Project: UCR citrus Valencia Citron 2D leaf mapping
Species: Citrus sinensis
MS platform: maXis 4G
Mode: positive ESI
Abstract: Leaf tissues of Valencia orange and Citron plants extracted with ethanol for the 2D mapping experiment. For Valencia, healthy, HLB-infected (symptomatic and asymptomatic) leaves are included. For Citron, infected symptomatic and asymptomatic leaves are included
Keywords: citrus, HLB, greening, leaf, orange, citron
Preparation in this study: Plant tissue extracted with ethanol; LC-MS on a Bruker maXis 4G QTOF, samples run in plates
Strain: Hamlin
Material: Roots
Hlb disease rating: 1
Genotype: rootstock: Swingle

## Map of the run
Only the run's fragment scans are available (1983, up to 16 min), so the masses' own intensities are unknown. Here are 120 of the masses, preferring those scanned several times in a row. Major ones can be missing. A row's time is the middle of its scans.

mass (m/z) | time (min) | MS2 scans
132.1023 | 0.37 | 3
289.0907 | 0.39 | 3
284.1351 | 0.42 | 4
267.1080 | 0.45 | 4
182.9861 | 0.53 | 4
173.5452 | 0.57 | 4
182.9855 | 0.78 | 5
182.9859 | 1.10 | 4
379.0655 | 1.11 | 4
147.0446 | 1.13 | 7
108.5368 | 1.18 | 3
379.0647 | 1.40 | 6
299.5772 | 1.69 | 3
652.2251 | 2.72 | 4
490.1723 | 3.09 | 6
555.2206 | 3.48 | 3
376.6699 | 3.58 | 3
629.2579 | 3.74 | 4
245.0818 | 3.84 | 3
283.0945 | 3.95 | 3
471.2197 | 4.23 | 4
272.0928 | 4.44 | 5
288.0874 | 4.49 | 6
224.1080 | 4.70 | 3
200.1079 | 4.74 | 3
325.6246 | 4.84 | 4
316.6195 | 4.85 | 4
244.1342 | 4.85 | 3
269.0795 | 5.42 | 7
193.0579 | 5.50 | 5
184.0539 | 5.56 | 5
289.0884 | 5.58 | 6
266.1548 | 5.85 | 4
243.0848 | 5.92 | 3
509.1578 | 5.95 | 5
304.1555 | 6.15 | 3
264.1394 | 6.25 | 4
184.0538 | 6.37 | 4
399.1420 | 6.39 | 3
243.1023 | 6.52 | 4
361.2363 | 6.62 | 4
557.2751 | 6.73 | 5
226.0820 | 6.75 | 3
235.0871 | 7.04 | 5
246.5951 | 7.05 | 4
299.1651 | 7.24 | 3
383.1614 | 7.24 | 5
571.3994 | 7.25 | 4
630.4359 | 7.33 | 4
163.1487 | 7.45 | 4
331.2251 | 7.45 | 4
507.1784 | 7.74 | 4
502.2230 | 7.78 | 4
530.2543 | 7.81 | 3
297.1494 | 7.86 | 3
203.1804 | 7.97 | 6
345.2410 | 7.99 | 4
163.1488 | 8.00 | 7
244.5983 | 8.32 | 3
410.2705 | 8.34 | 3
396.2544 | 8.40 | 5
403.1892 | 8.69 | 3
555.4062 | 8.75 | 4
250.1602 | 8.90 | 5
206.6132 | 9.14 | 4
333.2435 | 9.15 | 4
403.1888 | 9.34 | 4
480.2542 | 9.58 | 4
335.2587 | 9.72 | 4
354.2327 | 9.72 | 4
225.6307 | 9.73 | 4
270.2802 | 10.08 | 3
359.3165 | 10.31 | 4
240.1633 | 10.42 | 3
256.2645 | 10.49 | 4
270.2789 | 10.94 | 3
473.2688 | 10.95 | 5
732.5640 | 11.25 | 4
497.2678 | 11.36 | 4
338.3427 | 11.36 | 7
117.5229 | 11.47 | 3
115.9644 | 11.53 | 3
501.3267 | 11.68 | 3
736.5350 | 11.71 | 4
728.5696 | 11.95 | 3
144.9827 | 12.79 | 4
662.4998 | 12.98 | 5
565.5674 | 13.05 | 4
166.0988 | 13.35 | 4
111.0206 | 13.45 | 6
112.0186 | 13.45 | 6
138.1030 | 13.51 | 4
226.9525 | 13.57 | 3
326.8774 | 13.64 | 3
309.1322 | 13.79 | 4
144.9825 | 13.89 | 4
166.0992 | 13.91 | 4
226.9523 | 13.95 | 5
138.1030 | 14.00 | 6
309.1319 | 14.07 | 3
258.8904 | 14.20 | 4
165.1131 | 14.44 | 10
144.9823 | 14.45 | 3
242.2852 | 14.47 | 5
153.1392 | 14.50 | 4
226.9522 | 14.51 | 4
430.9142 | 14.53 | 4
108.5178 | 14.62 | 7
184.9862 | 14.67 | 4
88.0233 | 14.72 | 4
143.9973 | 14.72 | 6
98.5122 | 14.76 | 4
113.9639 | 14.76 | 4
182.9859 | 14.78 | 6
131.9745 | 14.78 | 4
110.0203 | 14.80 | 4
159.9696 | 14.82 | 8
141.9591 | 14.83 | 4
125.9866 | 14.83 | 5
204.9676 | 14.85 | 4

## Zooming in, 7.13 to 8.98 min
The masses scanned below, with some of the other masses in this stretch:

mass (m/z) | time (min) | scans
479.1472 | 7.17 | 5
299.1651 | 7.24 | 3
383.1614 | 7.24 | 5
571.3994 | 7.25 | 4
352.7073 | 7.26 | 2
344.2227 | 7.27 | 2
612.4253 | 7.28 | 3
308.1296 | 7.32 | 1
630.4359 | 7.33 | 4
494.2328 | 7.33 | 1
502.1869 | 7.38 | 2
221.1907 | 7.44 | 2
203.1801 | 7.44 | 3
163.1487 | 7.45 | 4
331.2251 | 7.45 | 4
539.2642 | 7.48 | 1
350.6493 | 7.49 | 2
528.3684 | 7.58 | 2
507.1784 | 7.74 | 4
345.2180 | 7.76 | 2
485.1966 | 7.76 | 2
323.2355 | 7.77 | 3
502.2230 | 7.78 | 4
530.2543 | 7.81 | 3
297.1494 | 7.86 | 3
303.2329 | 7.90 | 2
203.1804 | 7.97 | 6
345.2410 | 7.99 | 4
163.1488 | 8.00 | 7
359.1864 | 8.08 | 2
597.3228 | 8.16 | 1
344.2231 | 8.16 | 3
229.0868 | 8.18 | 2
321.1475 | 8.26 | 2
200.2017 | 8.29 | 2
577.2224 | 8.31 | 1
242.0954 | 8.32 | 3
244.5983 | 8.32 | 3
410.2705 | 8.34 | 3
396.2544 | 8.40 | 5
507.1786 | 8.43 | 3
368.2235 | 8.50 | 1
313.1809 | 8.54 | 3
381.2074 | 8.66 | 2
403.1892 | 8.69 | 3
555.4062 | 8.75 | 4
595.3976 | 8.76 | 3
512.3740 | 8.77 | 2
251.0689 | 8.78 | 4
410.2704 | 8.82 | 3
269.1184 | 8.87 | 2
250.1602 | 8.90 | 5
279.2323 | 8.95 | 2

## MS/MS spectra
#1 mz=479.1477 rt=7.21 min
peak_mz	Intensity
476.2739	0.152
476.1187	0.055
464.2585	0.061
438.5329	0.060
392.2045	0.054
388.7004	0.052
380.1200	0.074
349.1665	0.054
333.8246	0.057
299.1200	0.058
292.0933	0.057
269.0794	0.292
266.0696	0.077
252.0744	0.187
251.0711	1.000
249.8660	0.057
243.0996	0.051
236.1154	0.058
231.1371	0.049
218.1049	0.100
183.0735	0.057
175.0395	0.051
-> Ion formula C28H24NaO6+; adduct and structure open. A better scan would help confirm this.
Peaks: 175.0395 C10H7O3+ | 251.0711 C16H11O3+

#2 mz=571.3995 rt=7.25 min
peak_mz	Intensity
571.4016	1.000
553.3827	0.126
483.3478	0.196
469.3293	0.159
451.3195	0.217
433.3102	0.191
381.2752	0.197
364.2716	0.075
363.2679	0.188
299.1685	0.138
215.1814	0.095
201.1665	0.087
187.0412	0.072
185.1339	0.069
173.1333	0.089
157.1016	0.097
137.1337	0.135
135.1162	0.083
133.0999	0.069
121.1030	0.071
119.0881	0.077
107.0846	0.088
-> Best ion formula, uncertain: C35H55O6+.
Peaks: 107.0846 C8H11+ | 133.0999 C10H13+ | 135.1162 C10H15+ | 137.1337 C10H17+ | 157.1016 C12H13+ | 173.1333 C13H17+ | 185.1339 C14H17+ | 363.2679 C26H35O+ | 381.2752 C26H37O2+ loss of C9H18O4 | 451.3195 C30H43O3+ loss of C5H12O3 | 469.3293 C30H45O4+ loss of C5H10O2 | 483.3478 C31H47O4+ loss of C4H8O2 | 571.4016 C35H55O6+ precursor

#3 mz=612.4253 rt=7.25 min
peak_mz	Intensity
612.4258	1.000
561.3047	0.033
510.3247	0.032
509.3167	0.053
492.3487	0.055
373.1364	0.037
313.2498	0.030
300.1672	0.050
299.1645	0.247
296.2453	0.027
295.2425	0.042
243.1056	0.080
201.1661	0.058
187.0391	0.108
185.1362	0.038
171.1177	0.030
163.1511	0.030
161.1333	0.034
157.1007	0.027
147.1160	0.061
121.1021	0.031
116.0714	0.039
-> Best ion formula, uncertain: C37H58NO6+.
Peaks: 116.0714 C5H10NO2+ | 121.1021 C9H13+ | 147.1160 C11H15+ | 157.1007 C12H13+ | 161.1333 C12H17+ | 171.1177 C13H15+ | 187.0391 C11H7O3+ | 295.2425 C22H31+ | 299.1645 C19H23O3+ | 313.2498 C22H33O+ | 492.3487 C32H46NO3+ loss of C5H12O3 | 510.3247 C31H44NO5+ loss of C6H14O | 612.4258 C37H58NO6+ precursor

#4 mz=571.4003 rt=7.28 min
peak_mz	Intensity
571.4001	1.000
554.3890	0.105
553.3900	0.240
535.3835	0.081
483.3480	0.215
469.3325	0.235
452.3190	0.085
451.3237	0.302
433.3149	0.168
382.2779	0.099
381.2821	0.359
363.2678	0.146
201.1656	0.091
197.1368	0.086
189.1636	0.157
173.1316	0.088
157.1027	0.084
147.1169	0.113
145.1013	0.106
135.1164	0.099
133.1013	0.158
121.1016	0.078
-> Ion formula C35H55O6+; adduct and structure open.
Peaks: 121.1016 C9H13+ | 133.1013 C10H13+ | 135.1164 C10H15+ | 145.1013 C11H13+ | 147.1169 C11H15+ | 173.1316 C13H17+ | 189.1636 C14H21+ | 363.2678 C26H35O+ | 451.3237 C30H43O3+ loss of C5H12O3 | 469.3325 C30H45O4+ loss of C5H10O2 | 483.3480 C31H47O4+ loss of C4H8O2 | 553.3900 C35H53O5+ loss of H2O | 571.4001 C35H55O6+ precursor

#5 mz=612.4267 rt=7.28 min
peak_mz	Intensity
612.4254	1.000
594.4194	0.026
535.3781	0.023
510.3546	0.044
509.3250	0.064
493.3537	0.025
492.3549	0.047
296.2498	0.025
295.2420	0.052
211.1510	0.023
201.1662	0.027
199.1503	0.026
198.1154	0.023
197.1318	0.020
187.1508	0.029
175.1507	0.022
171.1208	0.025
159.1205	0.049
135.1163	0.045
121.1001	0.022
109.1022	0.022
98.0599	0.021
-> Best ion formula, uncertain: C37H58NO6+.
Peaks: 98.0599 C5H8NO+ | 109.1022 C8H13+ | 121.1001 C9H13+ | 135.1163 C10H15+ | 197.1318 C15H17+ | 295.2420 C22H31+ | 493.3537 C29H49O6+ loss of C8H9N | 509.3250 C32H45O5+ loss of C5H13NO | 510.3546 C32H48NO4+ loss of C5H10O2 | 535.3781 C35H51O4+ loss of C2H7NO2 | 594.4194 C37H56NO5+ loss of H2O | 612.4254 C37H58NO6+ precursor

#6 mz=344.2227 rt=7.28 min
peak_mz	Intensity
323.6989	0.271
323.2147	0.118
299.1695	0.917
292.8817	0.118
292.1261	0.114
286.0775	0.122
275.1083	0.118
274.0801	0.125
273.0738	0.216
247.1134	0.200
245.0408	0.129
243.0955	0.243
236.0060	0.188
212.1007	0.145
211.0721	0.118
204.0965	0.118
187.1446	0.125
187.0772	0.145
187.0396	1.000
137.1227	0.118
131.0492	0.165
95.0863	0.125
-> Best ion formula, uncertain: C21H30NO3+. A better scan would help confirm this. Some main peaks are unassigned, so the spectrum may be mixed.

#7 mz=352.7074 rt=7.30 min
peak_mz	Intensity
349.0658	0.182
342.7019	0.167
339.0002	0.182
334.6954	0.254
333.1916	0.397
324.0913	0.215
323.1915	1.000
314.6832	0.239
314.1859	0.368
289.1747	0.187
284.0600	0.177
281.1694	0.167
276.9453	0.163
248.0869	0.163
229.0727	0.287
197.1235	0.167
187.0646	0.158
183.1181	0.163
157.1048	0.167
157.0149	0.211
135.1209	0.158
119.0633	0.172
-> Losses from the precursor: H2O to 334.6954.

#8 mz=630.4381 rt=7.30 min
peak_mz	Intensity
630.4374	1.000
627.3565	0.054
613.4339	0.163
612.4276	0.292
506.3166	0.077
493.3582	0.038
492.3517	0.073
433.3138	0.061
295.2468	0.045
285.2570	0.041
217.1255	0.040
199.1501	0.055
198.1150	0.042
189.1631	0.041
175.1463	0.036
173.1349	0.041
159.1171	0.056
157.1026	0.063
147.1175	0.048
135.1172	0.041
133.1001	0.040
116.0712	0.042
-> Best ion formula, uncertain: C37H60NO7+. Another ion of the same compound would help confirm this.
Peaks: 116.0712 C5H10NO2+ | 133.1001 C10H13+ | 135.1172 C10H15+ | 147.1175 C11H15+ | 159.1171 C12H15+ | 175.1463 C13H19+ | 189.1631 C14H21+ | 285.2570 C21H33+ | 433.3138 C23H45O7+ loss of C14H15N | 612.4276 C37H58NO6+ loss of H2O | 630.4374 C37H60NO7+ precursor

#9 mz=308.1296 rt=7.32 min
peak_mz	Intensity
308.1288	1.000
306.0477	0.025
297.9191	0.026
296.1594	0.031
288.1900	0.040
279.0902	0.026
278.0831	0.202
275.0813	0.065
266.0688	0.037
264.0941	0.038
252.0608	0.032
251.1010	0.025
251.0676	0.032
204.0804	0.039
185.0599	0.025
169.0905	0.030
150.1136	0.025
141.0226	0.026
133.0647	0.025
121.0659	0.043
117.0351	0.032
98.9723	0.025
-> Ion formula C19H18NO3+; adduct and structure open. A better scan would help confirm this.

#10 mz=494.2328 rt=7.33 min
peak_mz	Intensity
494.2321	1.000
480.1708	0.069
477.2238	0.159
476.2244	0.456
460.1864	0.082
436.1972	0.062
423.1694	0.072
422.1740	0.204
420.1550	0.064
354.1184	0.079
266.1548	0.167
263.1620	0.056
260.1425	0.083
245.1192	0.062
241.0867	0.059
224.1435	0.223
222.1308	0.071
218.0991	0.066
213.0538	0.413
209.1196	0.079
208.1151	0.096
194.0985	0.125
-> Losses from the precursor: H2O to 476.2244. Formula candidates: C24H36N3O6S+ 0.19.

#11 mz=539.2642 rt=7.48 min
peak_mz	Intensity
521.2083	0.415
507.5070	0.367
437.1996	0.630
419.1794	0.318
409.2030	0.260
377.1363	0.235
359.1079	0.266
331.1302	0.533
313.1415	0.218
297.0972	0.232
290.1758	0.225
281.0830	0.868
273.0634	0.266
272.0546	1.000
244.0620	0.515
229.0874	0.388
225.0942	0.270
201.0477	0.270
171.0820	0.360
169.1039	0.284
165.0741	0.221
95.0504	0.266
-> Best ion formula, uncertain: C31H39O8+. A better scan would help confirm this.

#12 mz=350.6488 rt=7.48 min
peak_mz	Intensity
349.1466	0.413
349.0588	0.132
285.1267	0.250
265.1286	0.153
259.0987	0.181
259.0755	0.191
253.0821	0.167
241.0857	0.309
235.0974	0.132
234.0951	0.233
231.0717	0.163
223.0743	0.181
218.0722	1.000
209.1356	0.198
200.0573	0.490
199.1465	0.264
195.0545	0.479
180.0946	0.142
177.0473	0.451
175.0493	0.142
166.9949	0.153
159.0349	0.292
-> No confident match or formula.

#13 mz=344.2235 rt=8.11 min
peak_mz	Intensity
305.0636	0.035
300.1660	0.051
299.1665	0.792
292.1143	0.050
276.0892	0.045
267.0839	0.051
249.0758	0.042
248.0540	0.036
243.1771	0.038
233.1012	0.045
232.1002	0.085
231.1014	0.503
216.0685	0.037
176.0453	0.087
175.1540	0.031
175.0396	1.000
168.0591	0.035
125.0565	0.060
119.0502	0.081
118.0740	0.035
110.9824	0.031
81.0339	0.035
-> Best ion formula, uncertain: C21H30NO3+.
Peaks: 119.0502 C8H7O+ | 175.0396 C10H7O3+ loss of C11H23N | 231.1014 C14H15O3+ loss of C7H15N | 299.1665 C19H23O3+ loss of C2H7N

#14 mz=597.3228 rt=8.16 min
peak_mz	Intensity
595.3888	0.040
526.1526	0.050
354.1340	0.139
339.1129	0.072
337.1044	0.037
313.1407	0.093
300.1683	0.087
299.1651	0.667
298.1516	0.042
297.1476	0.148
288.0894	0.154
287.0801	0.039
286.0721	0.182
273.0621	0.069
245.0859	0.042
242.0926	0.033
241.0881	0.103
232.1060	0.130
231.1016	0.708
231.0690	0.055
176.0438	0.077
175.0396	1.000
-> Ion formula C38H45O6+; adduct and structure open.
Peaks: 175.0396 C10H7O3+ | 231.1016 C14H15O3+ | 297.1476 C19H21O3+ | 299.1651 C19H23O3+ | 313.1407 C19H21O4+

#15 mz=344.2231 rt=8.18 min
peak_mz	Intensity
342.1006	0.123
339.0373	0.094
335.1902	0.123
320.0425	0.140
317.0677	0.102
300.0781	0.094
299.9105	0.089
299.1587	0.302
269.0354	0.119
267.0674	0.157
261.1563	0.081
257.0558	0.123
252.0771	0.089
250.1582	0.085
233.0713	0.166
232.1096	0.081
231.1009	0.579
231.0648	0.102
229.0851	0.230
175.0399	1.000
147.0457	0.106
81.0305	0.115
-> Best ion formula, uncertain: C21H30NO3+.
Peaks: 175.0399 C10H7O3+ loss of C11H23N | 229.0851 C14H13O3+ loss of C7H17N | 231.1009 C14H15O3+ loss of C7H15N | 250.1582 C18H20N+

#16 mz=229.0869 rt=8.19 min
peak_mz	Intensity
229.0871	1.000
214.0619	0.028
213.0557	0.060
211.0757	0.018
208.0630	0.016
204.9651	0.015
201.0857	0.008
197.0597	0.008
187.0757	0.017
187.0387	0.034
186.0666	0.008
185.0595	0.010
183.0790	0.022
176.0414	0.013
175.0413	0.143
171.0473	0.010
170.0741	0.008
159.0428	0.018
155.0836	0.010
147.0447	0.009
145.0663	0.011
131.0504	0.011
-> C14H13O3+; most likely C14H12O3 as [M+H]+. No structure assigned.
Peaks: 131.0504 C9H7O+ loss of C5H6O2 | 147.0447 C9H7O2+ loss of C5H6O | 159.0428 C10H7O2+ loss of C4H6O | 183.0790 C13H11O+ loss of CH2O2 | 185.0595 C12H9O2+ loss of C2H4O | 187.0387 C11H7O3+ loss of C3H6 | 187.0757 C12H11O2+ loss of C2H2O | 197.0597 C13H9O2+ loss of CH4O | 211.0757 C14H11O2+ loss of H2O | 213.0557 C13H9O3+ loss of CH4 | 229.0871 C14H13O3+ precursor
Chance of each structure for C14H12O3 [M+H]+: 19% Seselin, CC1(C)C=Cc2c(ccc3ccc(=O)oc23)O1 | 11% Xanthyletin, CC1(C)C=Cc2cc3ccc(=O)oc3cc2O1 | 70% none of these

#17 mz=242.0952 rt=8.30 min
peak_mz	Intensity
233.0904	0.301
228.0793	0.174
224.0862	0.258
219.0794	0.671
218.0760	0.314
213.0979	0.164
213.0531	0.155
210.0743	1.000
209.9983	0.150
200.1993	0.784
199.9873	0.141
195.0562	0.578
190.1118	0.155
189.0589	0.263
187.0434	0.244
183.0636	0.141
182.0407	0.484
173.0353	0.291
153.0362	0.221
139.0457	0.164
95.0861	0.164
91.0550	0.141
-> By mass alone: 95.0861 C7H11+, 91.0550 C7H7+.

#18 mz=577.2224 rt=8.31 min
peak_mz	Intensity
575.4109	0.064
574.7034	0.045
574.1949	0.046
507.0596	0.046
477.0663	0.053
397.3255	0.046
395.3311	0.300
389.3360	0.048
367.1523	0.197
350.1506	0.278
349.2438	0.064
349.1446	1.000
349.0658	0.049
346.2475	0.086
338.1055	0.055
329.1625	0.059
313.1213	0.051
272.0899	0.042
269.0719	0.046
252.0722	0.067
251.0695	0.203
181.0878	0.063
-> Best ion formula, uncertain: C32H31FN4NaO4+.
Chance of each structure for C32H31FN4O4 [M+Na]+: 29% CCCn1c(=O)c2[nH]c(-c3ccc(OC(C(=O)Nc4ccc(F)cc4)c4ccccc4)cc3)cc2n(CCC)c1=O | 71% none of these

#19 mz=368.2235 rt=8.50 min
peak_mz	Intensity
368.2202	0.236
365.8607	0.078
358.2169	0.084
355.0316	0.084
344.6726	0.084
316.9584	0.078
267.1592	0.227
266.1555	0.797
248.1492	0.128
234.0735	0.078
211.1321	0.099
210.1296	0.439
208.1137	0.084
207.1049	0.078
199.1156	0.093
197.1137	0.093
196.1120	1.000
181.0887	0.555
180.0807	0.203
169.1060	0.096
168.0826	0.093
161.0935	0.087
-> Best ion formula, uncertain: C23H30NO3+. A better scan would help confirm this.
Peaks: 180.0807 C13H10N+ loss of C10H20O3 | 196.1120 C14H14N+ loss of C9H16O3 | 208.1137 C15H14N+ loss of C8H16O3 | 266.1555 C18H20NO+ loss of C5H10O2 | 368.2202 C23H30NO3+ precursor

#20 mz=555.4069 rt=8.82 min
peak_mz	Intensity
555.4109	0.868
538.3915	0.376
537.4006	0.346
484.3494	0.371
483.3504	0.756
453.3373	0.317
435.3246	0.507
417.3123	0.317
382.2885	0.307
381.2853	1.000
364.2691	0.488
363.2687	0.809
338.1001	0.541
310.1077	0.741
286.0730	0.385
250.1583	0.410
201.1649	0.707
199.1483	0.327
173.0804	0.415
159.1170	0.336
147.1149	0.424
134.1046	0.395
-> Best ion formula, uncertain: C35H55O5+. A better scan would help confirm this.

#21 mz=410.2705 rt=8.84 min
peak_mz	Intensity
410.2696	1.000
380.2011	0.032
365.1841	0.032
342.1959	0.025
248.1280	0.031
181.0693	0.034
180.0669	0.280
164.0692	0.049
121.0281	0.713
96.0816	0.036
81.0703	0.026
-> Best ion formula, uncertain: C26H36NO3+.
Peaks: 96.0816 C6H10N+ | 121.0281 C7H5O2+ | 164.0692 C9H10NO2+ | 180.0669 C9H10NO3+ | 248.1280 C14H18NO3+ loss of C12H18 | 410.2696 C26H36NO3+ precursor

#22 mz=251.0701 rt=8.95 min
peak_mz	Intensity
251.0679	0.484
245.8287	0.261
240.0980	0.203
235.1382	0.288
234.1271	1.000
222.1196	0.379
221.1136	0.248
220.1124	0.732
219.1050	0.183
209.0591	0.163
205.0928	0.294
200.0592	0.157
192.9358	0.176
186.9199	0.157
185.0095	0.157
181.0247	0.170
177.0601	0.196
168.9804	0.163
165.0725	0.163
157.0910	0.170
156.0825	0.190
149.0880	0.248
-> Best ion formula, uncertain: C14H12NaO3+. Another ion of the same compound would help confirm this.

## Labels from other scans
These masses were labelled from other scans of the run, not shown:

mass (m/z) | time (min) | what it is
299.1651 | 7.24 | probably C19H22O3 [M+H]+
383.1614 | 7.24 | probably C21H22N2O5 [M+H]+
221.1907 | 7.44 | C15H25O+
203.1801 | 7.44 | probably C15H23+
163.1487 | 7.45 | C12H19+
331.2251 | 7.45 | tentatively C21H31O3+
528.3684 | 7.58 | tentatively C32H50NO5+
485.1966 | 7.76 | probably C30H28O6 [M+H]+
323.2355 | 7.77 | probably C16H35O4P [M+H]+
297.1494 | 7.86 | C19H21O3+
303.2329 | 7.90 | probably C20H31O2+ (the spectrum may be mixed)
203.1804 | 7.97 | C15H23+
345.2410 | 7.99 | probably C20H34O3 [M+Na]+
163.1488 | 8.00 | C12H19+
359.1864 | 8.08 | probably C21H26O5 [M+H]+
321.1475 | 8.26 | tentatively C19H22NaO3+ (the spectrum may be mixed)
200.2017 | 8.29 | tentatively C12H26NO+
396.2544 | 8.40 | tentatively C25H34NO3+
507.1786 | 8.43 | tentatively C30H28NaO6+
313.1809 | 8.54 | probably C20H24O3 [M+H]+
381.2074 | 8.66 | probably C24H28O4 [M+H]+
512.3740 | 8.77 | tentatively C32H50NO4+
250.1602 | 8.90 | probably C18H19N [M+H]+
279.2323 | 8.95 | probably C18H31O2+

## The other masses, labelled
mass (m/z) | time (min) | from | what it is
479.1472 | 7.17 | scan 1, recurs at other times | probably C28H24NaO6+ (perhaps background, or a peak's tail)
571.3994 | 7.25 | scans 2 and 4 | tentatively C35H55O6+
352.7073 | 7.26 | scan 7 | unassigned
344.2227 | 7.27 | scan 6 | tentatively C21H30NO3+ (the spectrum may be mixed)
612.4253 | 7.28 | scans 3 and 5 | tentatively C37H58NO6+
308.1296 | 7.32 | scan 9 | probably C19H18NO3+
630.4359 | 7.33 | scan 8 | tentatively C37H60NO7+
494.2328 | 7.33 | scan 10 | unassigned
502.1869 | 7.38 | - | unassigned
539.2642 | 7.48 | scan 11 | tentatively C31H39O8+
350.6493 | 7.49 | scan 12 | unassigned
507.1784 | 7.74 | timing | probably [M+Na]+ of the molecule that gives 485.1966 (C30H28O6)
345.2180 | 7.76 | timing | probably [M+Na]+ of the molecule that gives 323.2355 (C16H35O4P)
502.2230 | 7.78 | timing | probably [M+NH4]+ of the molecule that gives 485.1966 (C30H28O6)
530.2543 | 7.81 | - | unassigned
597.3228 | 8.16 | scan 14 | C38H45O6+
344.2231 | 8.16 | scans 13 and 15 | tentatively C21H30NO3+
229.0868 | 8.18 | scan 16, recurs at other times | probably C14H12O3 [M+H]+ (perhaps background, or a peak's tail)
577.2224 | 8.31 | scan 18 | tentatively C32H31FN4NaO4+
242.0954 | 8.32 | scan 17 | unassigned
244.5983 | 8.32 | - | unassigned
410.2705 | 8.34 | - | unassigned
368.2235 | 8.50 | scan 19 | tentatively C23H30NO3+
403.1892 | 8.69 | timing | probably [M+Na]+ of the molecule that gives 381.2074 (C24H28O4)
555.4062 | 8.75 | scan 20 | tentatively C35H55O5+
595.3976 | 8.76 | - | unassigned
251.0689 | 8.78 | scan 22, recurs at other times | tentatively C14H12NaO3+ (perhaps background, or a peak's tail)
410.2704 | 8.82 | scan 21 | tentatively C26H36NO3+
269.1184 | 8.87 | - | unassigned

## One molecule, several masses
- At 7.76 min, 3 masses probably come from one molecule, C30H28O6: 485.1966 [M+H]+, 507.1784 [M+Na]+ and 502.2230 [M+NH4]+.
- At 7.77 min, 2 masses probably come from one molecule, C16H35O4P: 323.2355 [M+H]+ and 345.2180 [M+Na]+.
- At 8.66 min, 2 masses probably come from one molecule, C24H28O4: 381.2074 [M+H]+ and 403.1892 [M+Na]+.